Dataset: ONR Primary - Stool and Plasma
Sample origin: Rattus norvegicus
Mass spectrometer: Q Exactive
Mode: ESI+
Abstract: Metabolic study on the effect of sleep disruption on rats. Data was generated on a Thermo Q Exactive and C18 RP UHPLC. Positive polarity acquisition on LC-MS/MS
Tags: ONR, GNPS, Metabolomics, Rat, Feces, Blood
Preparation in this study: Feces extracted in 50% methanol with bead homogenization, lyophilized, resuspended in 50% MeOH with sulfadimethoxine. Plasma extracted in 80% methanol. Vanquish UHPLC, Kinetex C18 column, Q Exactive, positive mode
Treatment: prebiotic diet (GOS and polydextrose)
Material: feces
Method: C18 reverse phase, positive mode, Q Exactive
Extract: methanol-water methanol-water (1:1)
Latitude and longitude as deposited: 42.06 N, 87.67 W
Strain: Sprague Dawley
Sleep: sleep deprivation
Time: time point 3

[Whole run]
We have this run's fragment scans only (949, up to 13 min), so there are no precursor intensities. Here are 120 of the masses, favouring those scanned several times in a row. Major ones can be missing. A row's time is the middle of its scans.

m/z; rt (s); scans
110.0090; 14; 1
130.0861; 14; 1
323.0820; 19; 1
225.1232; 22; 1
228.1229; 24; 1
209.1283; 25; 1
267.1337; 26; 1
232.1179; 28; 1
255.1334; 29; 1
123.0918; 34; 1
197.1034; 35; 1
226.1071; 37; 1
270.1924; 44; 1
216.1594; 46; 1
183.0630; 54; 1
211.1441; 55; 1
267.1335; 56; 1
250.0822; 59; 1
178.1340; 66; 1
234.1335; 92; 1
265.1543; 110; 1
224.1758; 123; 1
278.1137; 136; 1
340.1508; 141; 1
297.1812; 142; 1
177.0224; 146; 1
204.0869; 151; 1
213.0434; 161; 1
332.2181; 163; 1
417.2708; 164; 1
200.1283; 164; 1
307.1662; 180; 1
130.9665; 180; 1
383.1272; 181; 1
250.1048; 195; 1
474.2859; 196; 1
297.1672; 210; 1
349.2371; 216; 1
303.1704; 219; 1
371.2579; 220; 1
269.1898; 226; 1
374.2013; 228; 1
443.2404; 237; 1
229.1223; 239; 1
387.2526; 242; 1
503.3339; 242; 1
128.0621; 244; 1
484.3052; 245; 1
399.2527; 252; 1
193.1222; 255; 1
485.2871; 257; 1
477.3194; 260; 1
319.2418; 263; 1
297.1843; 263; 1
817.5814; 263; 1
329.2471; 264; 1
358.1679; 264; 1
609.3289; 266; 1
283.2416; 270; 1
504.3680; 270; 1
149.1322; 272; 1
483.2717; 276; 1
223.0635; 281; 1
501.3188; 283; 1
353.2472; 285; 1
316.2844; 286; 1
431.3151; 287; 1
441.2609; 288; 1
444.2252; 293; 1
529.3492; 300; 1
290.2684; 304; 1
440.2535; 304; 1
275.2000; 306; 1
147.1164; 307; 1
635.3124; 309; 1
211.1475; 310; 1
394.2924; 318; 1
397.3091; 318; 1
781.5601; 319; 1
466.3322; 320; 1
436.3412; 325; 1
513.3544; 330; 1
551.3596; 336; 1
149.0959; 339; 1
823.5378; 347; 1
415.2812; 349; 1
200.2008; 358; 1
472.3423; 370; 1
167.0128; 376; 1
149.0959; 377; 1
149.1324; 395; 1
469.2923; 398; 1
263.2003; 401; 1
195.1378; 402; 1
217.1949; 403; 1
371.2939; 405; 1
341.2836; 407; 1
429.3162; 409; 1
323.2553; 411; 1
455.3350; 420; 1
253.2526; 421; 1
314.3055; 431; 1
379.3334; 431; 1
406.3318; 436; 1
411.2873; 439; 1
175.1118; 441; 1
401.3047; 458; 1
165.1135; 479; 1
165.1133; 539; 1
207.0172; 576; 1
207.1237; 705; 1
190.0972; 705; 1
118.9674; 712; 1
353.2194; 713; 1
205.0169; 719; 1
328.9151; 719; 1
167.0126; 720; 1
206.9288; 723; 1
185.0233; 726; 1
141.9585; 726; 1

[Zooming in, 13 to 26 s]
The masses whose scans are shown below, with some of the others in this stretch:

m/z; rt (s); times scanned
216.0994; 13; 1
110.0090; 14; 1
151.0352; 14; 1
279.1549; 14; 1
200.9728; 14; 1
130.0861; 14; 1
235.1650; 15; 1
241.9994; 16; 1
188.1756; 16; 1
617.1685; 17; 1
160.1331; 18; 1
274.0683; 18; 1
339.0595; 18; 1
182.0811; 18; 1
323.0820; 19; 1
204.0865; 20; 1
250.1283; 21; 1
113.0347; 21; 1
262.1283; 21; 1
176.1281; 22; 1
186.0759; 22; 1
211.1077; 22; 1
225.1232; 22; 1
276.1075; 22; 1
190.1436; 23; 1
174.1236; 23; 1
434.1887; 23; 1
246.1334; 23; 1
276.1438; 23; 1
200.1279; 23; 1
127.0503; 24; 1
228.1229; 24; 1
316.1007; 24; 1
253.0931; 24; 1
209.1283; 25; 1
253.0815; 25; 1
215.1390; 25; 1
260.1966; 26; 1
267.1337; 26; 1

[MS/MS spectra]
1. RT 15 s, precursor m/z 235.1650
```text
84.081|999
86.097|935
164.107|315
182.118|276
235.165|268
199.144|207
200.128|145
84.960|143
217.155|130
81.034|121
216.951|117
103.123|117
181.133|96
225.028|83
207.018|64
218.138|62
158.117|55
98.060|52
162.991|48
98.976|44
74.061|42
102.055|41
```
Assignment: Ion C10H23N2O4+, likely [M+H]+ of C10H22N2O4; structure open.
Candidates for C10H22N2O4 [M+H]+, with the chance of each:
  1-(5-aminopentylamino)-3,4,5-trihydroxypentan-2-one, NCCCCCNCC(=O)C(O)C(O)CO: 39%
  NCCCCCNCC1OC(O)C(O)C1O (in silico): 3%
  not listed: 58%
Peak formulas, by exact mass:
  235.165 C10H23N2O4+ precursor
  218.138 C10H20NO4+
  217.155 C10H21N2O3+
  200.128 C10H18NO3+
  199.144 C10H19N2O2+
  182.118 C10H16NO2+
  181.133 C10H17N2O+
  164.107 C10H14NO+
  158.117 C8H16NO2+
  103.123 C5H15N2+
  102.055 C4H8NO2+
  98.060 C5H8NO+
  86.097 C5H12N+
  84.081 C5H10N+
  81.034 C5H5O+
  74.061 C3H8NO+

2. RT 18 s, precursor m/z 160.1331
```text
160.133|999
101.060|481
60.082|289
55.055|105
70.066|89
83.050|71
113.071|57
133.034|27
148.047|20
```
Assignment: Ion formula C8H18NO2+; adduct and structure open.
Peak formulas, by exact mass:
  160.133 C8H18NO2+ precursor
  101.060 C5H9O2+
  83.050 C5H7O+
  70.066 C4H8N+
  60.082 C3H10N+
  55.055 C4H7+

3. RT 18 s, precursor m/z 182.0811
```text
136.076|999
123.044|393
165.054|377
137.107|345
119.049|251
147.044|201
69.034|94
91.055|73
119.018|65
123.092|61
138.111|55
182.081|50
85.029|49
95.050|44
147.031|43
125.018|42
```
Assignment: Level 3: C9H11NO3 | [M+H]+ | Tyrosine or isomer | NC(Cc1ccc(O)cc1)C(=O)O.
Peak formulas, by exact mass:
  182.081 C9H12NO3+ precursor
  165.054 C9H9O3+
  147.044 C9H7O2+
  136.076 C8H10NO+
  123.044 C7H7O2+
  119.049 C8H7O+
  95.050 C6H7O+
  91.055 C7H7+

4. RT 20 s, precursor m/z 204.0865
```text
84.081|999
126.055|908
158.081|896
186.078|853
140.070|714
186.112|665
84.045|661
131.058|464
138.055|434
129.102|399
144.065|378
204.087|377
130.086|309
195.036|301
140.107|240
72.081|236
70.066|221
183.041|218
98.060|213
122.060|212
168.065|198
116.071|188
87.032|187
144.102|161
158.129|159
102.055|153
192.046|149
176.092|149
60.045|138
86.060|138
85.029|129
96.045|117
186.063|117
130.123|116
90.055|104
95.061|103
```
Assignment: Ion formula C8H14NO5+; adduct and structure open.
Peak formulas, by exact mass:
  204.087 C8H14NO5+ precursor
  176.092 C7H14NO4+
  168.065 C8H10NO3+
  158.081 C7H12NO3+
  144.065 C6H10NO3+
  140.070 C7H10NO2+
  138.055 C7H8NO2+
  130.086 C6H12NO2+
  126.055 C6H8NO2+
  122.060 C7H8NO+
  116.071 C5H10NO2+
  102.055 C4H8NO2+
  98.060 C5H8NO+
  96.045 C5H6NO+
  90.055 C3H8NO2+
  86.060 C4H8NO+
  85.029 C4H5O2+
  84.081 C5H10N+
  84.045 C4H6NO+
  72.081 C4H10N+
  70.066 C4H8N+
  60.045 C2H6NO+

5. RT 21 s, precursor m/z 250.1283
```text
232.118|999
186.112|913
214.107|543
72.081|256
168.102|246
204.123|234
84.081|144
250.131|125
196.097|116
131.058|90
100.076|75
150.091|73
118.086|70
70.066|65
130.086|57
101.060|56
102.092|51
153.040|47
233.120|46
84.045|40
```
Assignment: Ion C10H20NO6+, likely [M+H]+ of C10H19NO6; structure open.
Candidates for C10H19NO6 [M+H]+, with the chance of each:
  CC(C)C(NCC1(O)OCC(O)C1O)C(=O)O (in silico): 12%
  CC(C)C(NCC(=O)C(O)C(O)CO)C(=O)O: 8%
  not listed: 80%
Peak formulas, by exact mass:
  250.131 C10H20NO6+ precursor
  232.118 C10H18NO5+
  214.107 C10H16NO4+
  204.123 C9H18NO4+
  196.097 C10H14NO3+
  186.112 C9H16NO3+
  168.102 C9H14NO2+
  153.040 C4H9O6+
  150.091 C9H12NO+
  130.086 C6H12NO2+
  118.086 C5H12NO2+
  102.092 C5H12NO+
  101.060 C5H9O2+
  100.076 C5H10NO+
  84.081 C5H10N+
  84.045 C4H6NO+
  72.081 C4H10N+
  70.066 C4H8N+

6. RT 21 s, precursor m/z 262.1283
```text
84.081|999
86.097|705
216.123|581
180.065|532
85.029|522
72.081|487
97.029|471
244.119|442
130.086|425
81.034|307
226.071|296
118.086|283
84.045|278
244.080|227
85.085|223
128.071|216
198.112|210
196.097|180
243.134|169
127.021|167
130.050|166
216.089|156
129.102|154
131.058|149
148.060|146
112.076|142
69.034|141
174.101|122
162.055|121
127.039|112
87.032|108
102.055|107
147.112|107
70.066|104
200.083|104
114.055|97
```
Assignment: [M+H]+ of CAR 4:1;O2, C11H19NO6 (rule-based lipid annotation).
Peak formulas, by exact mass:
  244.119 C11H18NO5+
  216.123 C10H18NO4+
  198.112 C10H16NO3+
  196.097 C10H14NO3+
  180.065 C9H10NO3+
  162.055 C9H8NO2+
  148.060 C5H10NO4+
  130.086 C6H12NO2+
  130.050 C5H8NO3+
  128.071 C6H10NO2+
  127.039 C6H7O3+
  118.086 C5H12NO2+
  114.055 C5H8NO2+
  112.076 C6H10NO+
  102.055 C4H8NO2+
  97.029 C5H5O2+
  86.097 C5H12N+
  85.029 C4H5O2+
  84.081 C5H10N+
  84.045 C4H6NO+
  81.034 C5H5O+
  72.081 C4H10N+
  70.066 C4H8N+
  69.034 C4H5O+

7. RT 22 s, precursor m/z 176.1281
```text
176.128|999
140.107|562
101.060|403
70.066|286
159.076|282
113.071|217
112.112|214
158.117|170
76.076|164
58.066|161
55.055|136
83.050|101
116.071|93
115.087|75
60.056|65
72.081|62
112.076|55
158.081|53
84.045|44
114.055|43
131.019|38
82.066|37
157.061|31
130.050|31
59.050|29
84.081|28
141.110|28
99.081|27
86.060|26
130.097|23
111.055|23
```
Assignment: Ion C8H18NO3+, likely [M+H]+ of C8H17NO3; structure open.
Candidates for C8H17NO3 [M+H]+, with the chance of each:
  5-(2-hydroxypropylamino)pentanoic acid, CC(O)CNCCCCC(=O)O: 33%
  5-(1-hydroxypropan-2-ylamino)pentanoic acid, CC(CO)NCCCCC(=O)O: 6%
  not listed: 61%
Peak formulas, by exact mass:
  176.128 C8H18NO3+ precursor
  158.117 C8H16NO2+
  140.107 C8H14NO+
  116.071 C5H10NO2+
  114.055 C5H8NO2+
  112.112 C7H14N+
  112.076 C6H10NO+
  101.060 C5H9O2+
  99.081 C6H11O+
  86.060 C4H8NO+
  84.081 C5H10N+
  84.045 C4H6NO+
  83.050 C5H7O+
  82.066 C5H8N+
  76.076 C3H10NO+
  72.081 C4H10N+
  70.066 C4H8N+
  59.050 C3H7O+
  58.066 C3H8N+
  55.055 C4H7+

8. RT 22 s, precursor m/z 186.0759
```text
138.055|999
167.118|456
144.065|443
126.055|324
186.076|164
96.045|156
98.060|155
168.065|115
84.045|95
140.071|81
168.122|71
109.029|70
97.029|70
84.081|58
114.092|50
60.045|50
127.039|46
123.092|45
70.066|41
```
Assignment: Ion formula C8H12NO4+; adduct and structure open.
Candidates for C8H15NO6 [M+H-2H2O]+, with the chance of each:
  N-acetylglucosamine, CC(=O)NC1C(O)OC(CO)C(O)C1O: 13%
  N-Acetyl-D-Mannosamine, CC(=O)NC(C=O)C(O)C(O)C(O)CO: 4%
  not listed: 83%
Peak formulas, by exact mass:
  186.076 C8H12NO4+ precursor
  168.065 C8H10NO3+
  144.065 C6H10NO3+
  140.071 C7H10NO2+
  138.055 C7H8NO2+
  127.039 C6H7O3+
  126.055 C6H8NO2+
  114.092 C6H12NO+
  109.029 C6H5O2+
  98.060 C5H8NO+
  97.029 C5H5O2+
  96.045 C5H6NO+
  84.081 C5H10N+
  84.045 C4H6NO+
  70.066 C4H8N+
  60.045 C2H6NO+

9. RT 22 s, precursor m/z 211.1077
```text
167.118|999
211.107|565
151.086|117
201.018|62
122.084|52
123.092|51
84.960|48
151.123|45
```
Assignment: Ion formula C10H15N2O3+; adduct and structure open.
Peak formulas, by exact mass:
  211.107 C10H15N2O3+ precursor
  167.118 C9H15N2O+
  151.086 C8H11N2O+
  123.092 C7H11N2+

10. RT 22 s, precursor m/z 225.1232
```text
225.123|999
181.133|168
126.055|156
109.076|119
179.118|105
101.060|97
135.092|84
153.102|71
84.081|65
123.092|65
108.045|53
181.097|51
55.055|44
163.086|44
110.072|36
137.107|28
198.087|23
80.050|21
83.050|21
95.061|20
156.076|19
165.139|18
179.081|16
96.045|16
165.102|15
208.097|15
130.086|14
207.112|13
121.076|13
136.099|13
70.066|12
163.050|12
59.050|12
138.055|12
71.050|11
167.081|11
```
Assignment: Ion C11H17N2O3+, likely [M+H]+ of C11H16N2O3; structure open.
Peak formulas, by exact mass:
  225.123 C11H17N2O3+ precursor
  208.097 C11H14NO3+
  207.112 C11H15N2O2+
  181.133 C10H17N2O+
  181.097 C9H13N2O2+
  179.118 C10H15N2O+
  179.081 C9H11N2O2+
  167.081 C8H11N2O2+
  165.102 C9H13N2O+
  163.086 C9H11N2O+
  163.050 C8H7N2O2+
  153.102 C8H13N2O+
  138.055 C7H8NO2+
  137.107 C8H13N2+
  135.092 C8H11N2+
  130.086 C6H12NO2+
  126.055 C6H8NO2+
  123.092 C7H11N2+
  121.076 C7H9N2+
  109.076 C6H9N2+
  108.045 C6H6NO+
  101.060 C5H9O2+
  96.045 C5H6NO+
  95.061 C5H7N2+
  84.081 C5H10N+
  83.050 C5H7O+
  80.050 C5H6N+
  71.050 C4H7O+
  70.066 C4H8N+
  59.050 C3H7O+
  55.055 C4H7+

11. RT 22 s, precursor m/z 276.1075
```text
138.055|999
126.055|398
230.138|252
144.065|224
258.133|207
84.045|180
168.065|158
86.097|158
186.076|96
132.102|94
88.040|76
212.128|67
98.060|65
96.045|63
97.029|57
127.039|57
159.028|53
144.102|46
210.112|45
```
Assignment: Ion formula C11H18NO7+; adduct and structure open.
Candidates, with the chance of each:
  CC(O)=NC1C2OCC(O2)C(O)C1OC(C)C(=O)O as [M+H]+: 18%
  N-Acetylmuramic Acid, CC(=O)NC1C(O)OC(CO)C(O)C1OC(C)C(=O)O as [M+H-H2O]+: 16%
  not listed: 66%
Peak formulas, by exact mass:
  186.076 C8H12NO4+
  168.065 C8H10NO3+
  144.102 C7H14NO2+
  144.065 C6H10NO3+
  138.055 C7H8NO2+
  132.102 C6H14NO2+
  127.039 C6H7O3+
  126.055 C6H8NO2+
  98.060 C5H8NO+
  97.029 C5H5O2+
  96.045 C5H6NO+
  88.040 C3H6NO2+
  86.097 C5H12N+
  84.045 C4H6NO+

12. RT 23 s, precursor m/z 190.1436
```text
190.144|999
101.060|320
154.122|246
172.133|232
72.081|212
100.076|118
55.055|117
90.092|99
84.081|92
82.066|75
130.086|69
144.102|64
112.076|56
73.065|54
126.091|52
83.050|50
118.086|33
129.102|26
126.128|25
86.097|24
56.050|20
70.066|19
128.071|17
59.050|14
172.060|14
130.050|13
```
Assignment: Ion C9H20NO3+, likely [M+H]+ of C9H19NO3; structure open.
Candidates for C9H19NO3 [M+H]+, with the chance of each:
  CC(O)C(C)NCCCCC(=O)O (in silico): 8%
  5-(4-hydroxybutylamino)pentanoic acid, O=C(O)CCCCNCCCCO: 7%
  not listed: 85%
Peak formulas, by exact mass:
  190.144 C9H20NO3+ precursor
  172.133 C9H18NO2+
  154.122 C9H16NO+
  144.102 C7H14NO2+
  130.086 C6H12NO2+
  128.071 C6H10NO2+
  126.128 C8H16N+
  126.091 C7H12NO+
  118.086 C5H12NO2+
  112.076 C6H10NO+
  101.060 C5H9O2+
  100.076 C5H10NO+
  90.092 C4H12NO+
  86.097 C5H12N+
  84.081 C5H10N+
  83.050 C5H7O+
  82.066 C5H8N+
  73.065 C4H9O+
  72.081 C4H10N+
  70.066 C4H8N+
  59.050 C3H7O+
  56.050 C3H6N+
  55.055 C4H7+

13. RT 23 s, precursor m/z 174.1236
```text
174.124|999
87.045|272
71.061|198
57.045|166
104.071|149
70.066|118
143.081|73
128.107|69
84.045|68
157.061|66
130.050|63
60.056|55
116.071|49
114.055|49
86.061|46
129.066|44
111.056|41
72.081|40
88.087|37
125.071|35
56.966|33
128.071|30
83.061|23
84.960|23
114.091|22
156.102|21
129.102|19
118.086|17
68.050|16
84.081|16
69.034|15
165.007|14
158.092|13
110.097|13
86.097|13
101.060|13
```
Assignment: Ion C7H16N3O2+, likely [M+H]+ of C7H15N3O2; structure open. Class: Carboxylic acids and derivatives.
Candidates for C7H15N3O2 [M+H]+, with the chance of each:
  CN=C(NC)NCCCC(=O)O (in silico): 21%
  not listed: 79%
Peak formulas, by exact mass:
  174.124 C7H16N3O2+ precursor
  158.092 C6H12N3O2+
  143.081 C6H11N2O2+
  129.102 C6H13N2O+
  129.066 C5H9N2O2+
  128.071 C6H10NO2+
  125.071 C6H9N2O+
  118.086 C5H12NO2+
  116.071 C5H10NO2+
  114.091 C6H12NO+
  114.055 C5H8NO2+
  111.056 C5H7N2O+
  104.071 C4H10NO2+
  101.060 C5H9O2+
  88.087 C3H10N3+
  87.045 C4H7O2+
  86.097 C5H12N+
  86.061 C4H8NO+
  84.081 C5H10N+
  84.045 C4H6NO+
  83.061 C4H7N2+
  72.081 C4H10N+
  71.061 C3H7N2+
  70.066 C4H8N+
  69.034 C4H5O+
  68.050 C4H6N+
  57.045 C2H5N2+

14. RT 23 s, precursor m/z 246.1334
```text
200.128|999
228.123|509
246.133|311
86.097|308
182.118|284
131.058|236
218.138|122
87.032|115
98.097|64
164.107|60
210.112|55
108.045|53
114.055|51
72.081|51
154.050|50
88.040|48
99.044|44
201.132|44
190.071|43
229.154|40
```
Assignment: Ion formula C11H20NO5+; adduct and structure open.
Peak formulas, by exact mass:
  246.133 C11H20NO5+ precursor
  228.123 C11H18NO4+
  218.138 C10H20NO4+
  210.112 C11H16NO3+
  200.128 C10H18NO3+
  190.071 C7H12NO5+
  182.118 C10H16NO2+
  164.107 C10H14NO+
  114.055 C5H8NO2+
  108.045 C6H6NO+
  99.044 C5H7O2+
  98.097 C6H12N+
  88.040 C3H6NO2+
  86.097 C5H12N+
  72.081 C4H10N+

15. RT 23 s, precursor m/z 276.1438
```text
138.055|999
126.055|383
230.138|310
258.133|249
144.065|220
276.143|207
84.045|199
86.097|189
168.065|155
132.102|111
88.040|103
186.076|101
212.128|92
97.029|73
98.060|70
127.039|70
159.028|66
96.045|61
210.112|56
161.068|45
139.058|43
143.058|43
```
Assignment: Ion formula C12H22NO6+; adduct and structure open. Class: Carboxylic acids and derivatives.
Candidates for C12H23NO7 [M+H-H2O]+, with the chance of each:
  CC(C)CC(NC(C=O)C(O)C(O)C(O)CO)C(=O)O: 25%
  CC(C)CC(NCC(=O)C(O)C(O)C(O)CO)C(=O)O: 6%
  not listed: 69%
Peak formulas, by exact mass:
  276.143 C12H22NO6+ precursor
  258.133 C12H20NO5+
  230.138 C11H20NO4+
  212.128 C11H18NO3+
  210.112 C11H16NO3+
  186.076 C8H12NO4+
  144.065 C6H10NO3+
  138.055 C7H8NO2+
  132.102 C6H14NO2+
  127.039 C6H7O3+
  126.055 C6H8NO2+
  98.060 C5H8NO+
  97.029 C5H5O2+
  96.045 C5H6NO+
  88.040 C3H6NO2+
  86.097 C5H12N+
  84.045 C4H6NO+

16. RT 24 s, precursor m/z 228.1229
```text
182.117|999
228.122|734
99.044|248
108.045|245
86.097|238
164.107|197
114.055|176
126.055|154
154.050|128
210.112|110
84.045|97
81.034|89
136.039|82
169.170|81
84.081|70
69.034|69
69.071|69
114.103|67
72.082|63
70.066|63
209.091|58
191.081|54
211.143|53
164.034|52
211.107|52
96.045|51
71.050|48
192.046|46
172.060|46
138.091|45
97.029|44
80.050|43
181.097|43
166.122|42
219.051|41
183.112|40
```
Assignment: Ion formula C11H18NO4+; adduct and structure open.
Peak formulas, by exact mass:
  228.122 C11H18NO4+ precursor
  210.112 C11H16NO3+
  182.117 C10H16NO2+
  172.060 C7H10NO4+
  166.122 C10H16NO+
  164.107 C10H14NO+
  154.050 C7H8NO3+
  138.091 C8H12NO+
  126.055 C6H8NO2+
  114.055 C5H8NO2+
  108.045 C6H6NO+
  99.044 C5H7O2+
  97.029 C5H5O2+
  96.045 C5H6NO+
  86.097 C5H12N+
  84.081 C5H10N+
  84.045 C4H6NO+
  81.034 C5H5O+
  80.050 C5H6N+
  72.082 C4H10N+
  71.050 C4H7O+
  70.066 C4H8N+
  69.071 C5H9+
  69.034 C4H5O+

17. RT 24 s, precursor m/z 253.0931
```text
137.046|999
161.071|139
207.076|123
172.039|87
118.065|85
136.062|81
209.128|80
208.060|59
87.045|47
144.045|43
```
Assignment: Ion C10H13N4O4+, likely [M+H]+ of C10H12N4O4; structure open.
Candidates for C10H12N4O4 [M+H]+, with the chance of each:
  Deoxyinosine, O=c1[nH]cnc2c1ncn2C1CC(O)C(CO)O1: 17%
  not listed: 83%
Peak formulas, by exact mass:
  161.071 C9H9N2O+
  144.045 C9H6NO+
  137.046 C5H5N4O+
  118.065 C8H8N+
  87.045 C4H7O2+

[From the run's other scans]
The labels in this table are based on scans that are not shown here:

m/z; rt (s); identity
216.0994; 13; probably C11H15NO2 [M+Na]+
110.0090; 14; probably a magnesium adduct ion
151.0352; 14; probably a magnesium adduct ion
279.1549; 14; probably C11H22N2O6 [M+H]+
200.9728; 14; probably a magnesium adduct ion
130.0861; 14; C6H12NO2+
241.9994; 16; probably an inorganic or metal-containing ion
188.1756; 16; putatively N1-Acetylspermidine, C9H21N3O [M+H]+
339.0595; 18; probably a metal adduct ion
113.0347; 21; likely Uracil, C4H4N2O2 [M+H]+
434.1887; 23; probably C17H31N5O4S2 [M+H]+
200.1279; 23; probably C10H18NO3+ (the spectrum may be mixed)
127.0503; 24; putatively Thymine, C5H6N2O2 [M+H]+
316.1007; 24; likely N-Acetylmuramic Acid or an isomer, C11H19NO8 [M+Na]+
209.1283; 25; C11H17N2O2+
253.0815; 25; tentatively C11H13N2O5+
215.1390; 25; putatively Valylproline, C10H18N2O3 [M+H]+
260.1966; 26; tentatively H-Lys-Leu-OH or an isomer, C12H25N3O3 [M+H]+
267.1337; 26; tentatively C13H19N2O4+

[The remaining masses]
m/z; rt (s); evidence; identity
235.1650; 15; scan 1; probably C10H22N2O4 [M+H]+
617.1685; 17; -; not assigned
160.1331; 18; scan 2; C8H18NO2+
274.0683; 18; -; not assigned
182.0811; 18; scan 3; tentatively Tyrosine or an isomer, C9H11NO3 [M+H]+
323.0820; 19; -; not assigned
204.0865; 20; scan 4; C8H14NO5+
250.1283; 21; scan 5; probably C10H19NO6 [M+H]+
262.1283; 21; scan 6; CAR 4:1;O2, C11H19NO6 [M+H]+
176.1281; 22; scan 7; probably C8H17NO3 [M+H]+
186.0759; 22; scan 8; C8H12NO4+
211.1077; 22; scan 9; C10H15N2O3+
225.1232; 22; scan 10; probably C11H16N2O3 [M+H]+
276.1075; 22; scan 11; C11H18NO7+
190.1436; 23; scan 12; probably C9H19NO3 [M+H]+
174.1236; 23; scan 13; probably C7H15N3O2 [M+H]+
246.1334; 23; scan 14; C11H20NO5+
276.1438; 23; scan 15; C12H22NO6+
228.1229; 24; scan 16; C11H18NO4+
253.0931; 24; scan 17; probably C10H12N4O4 [M+H]+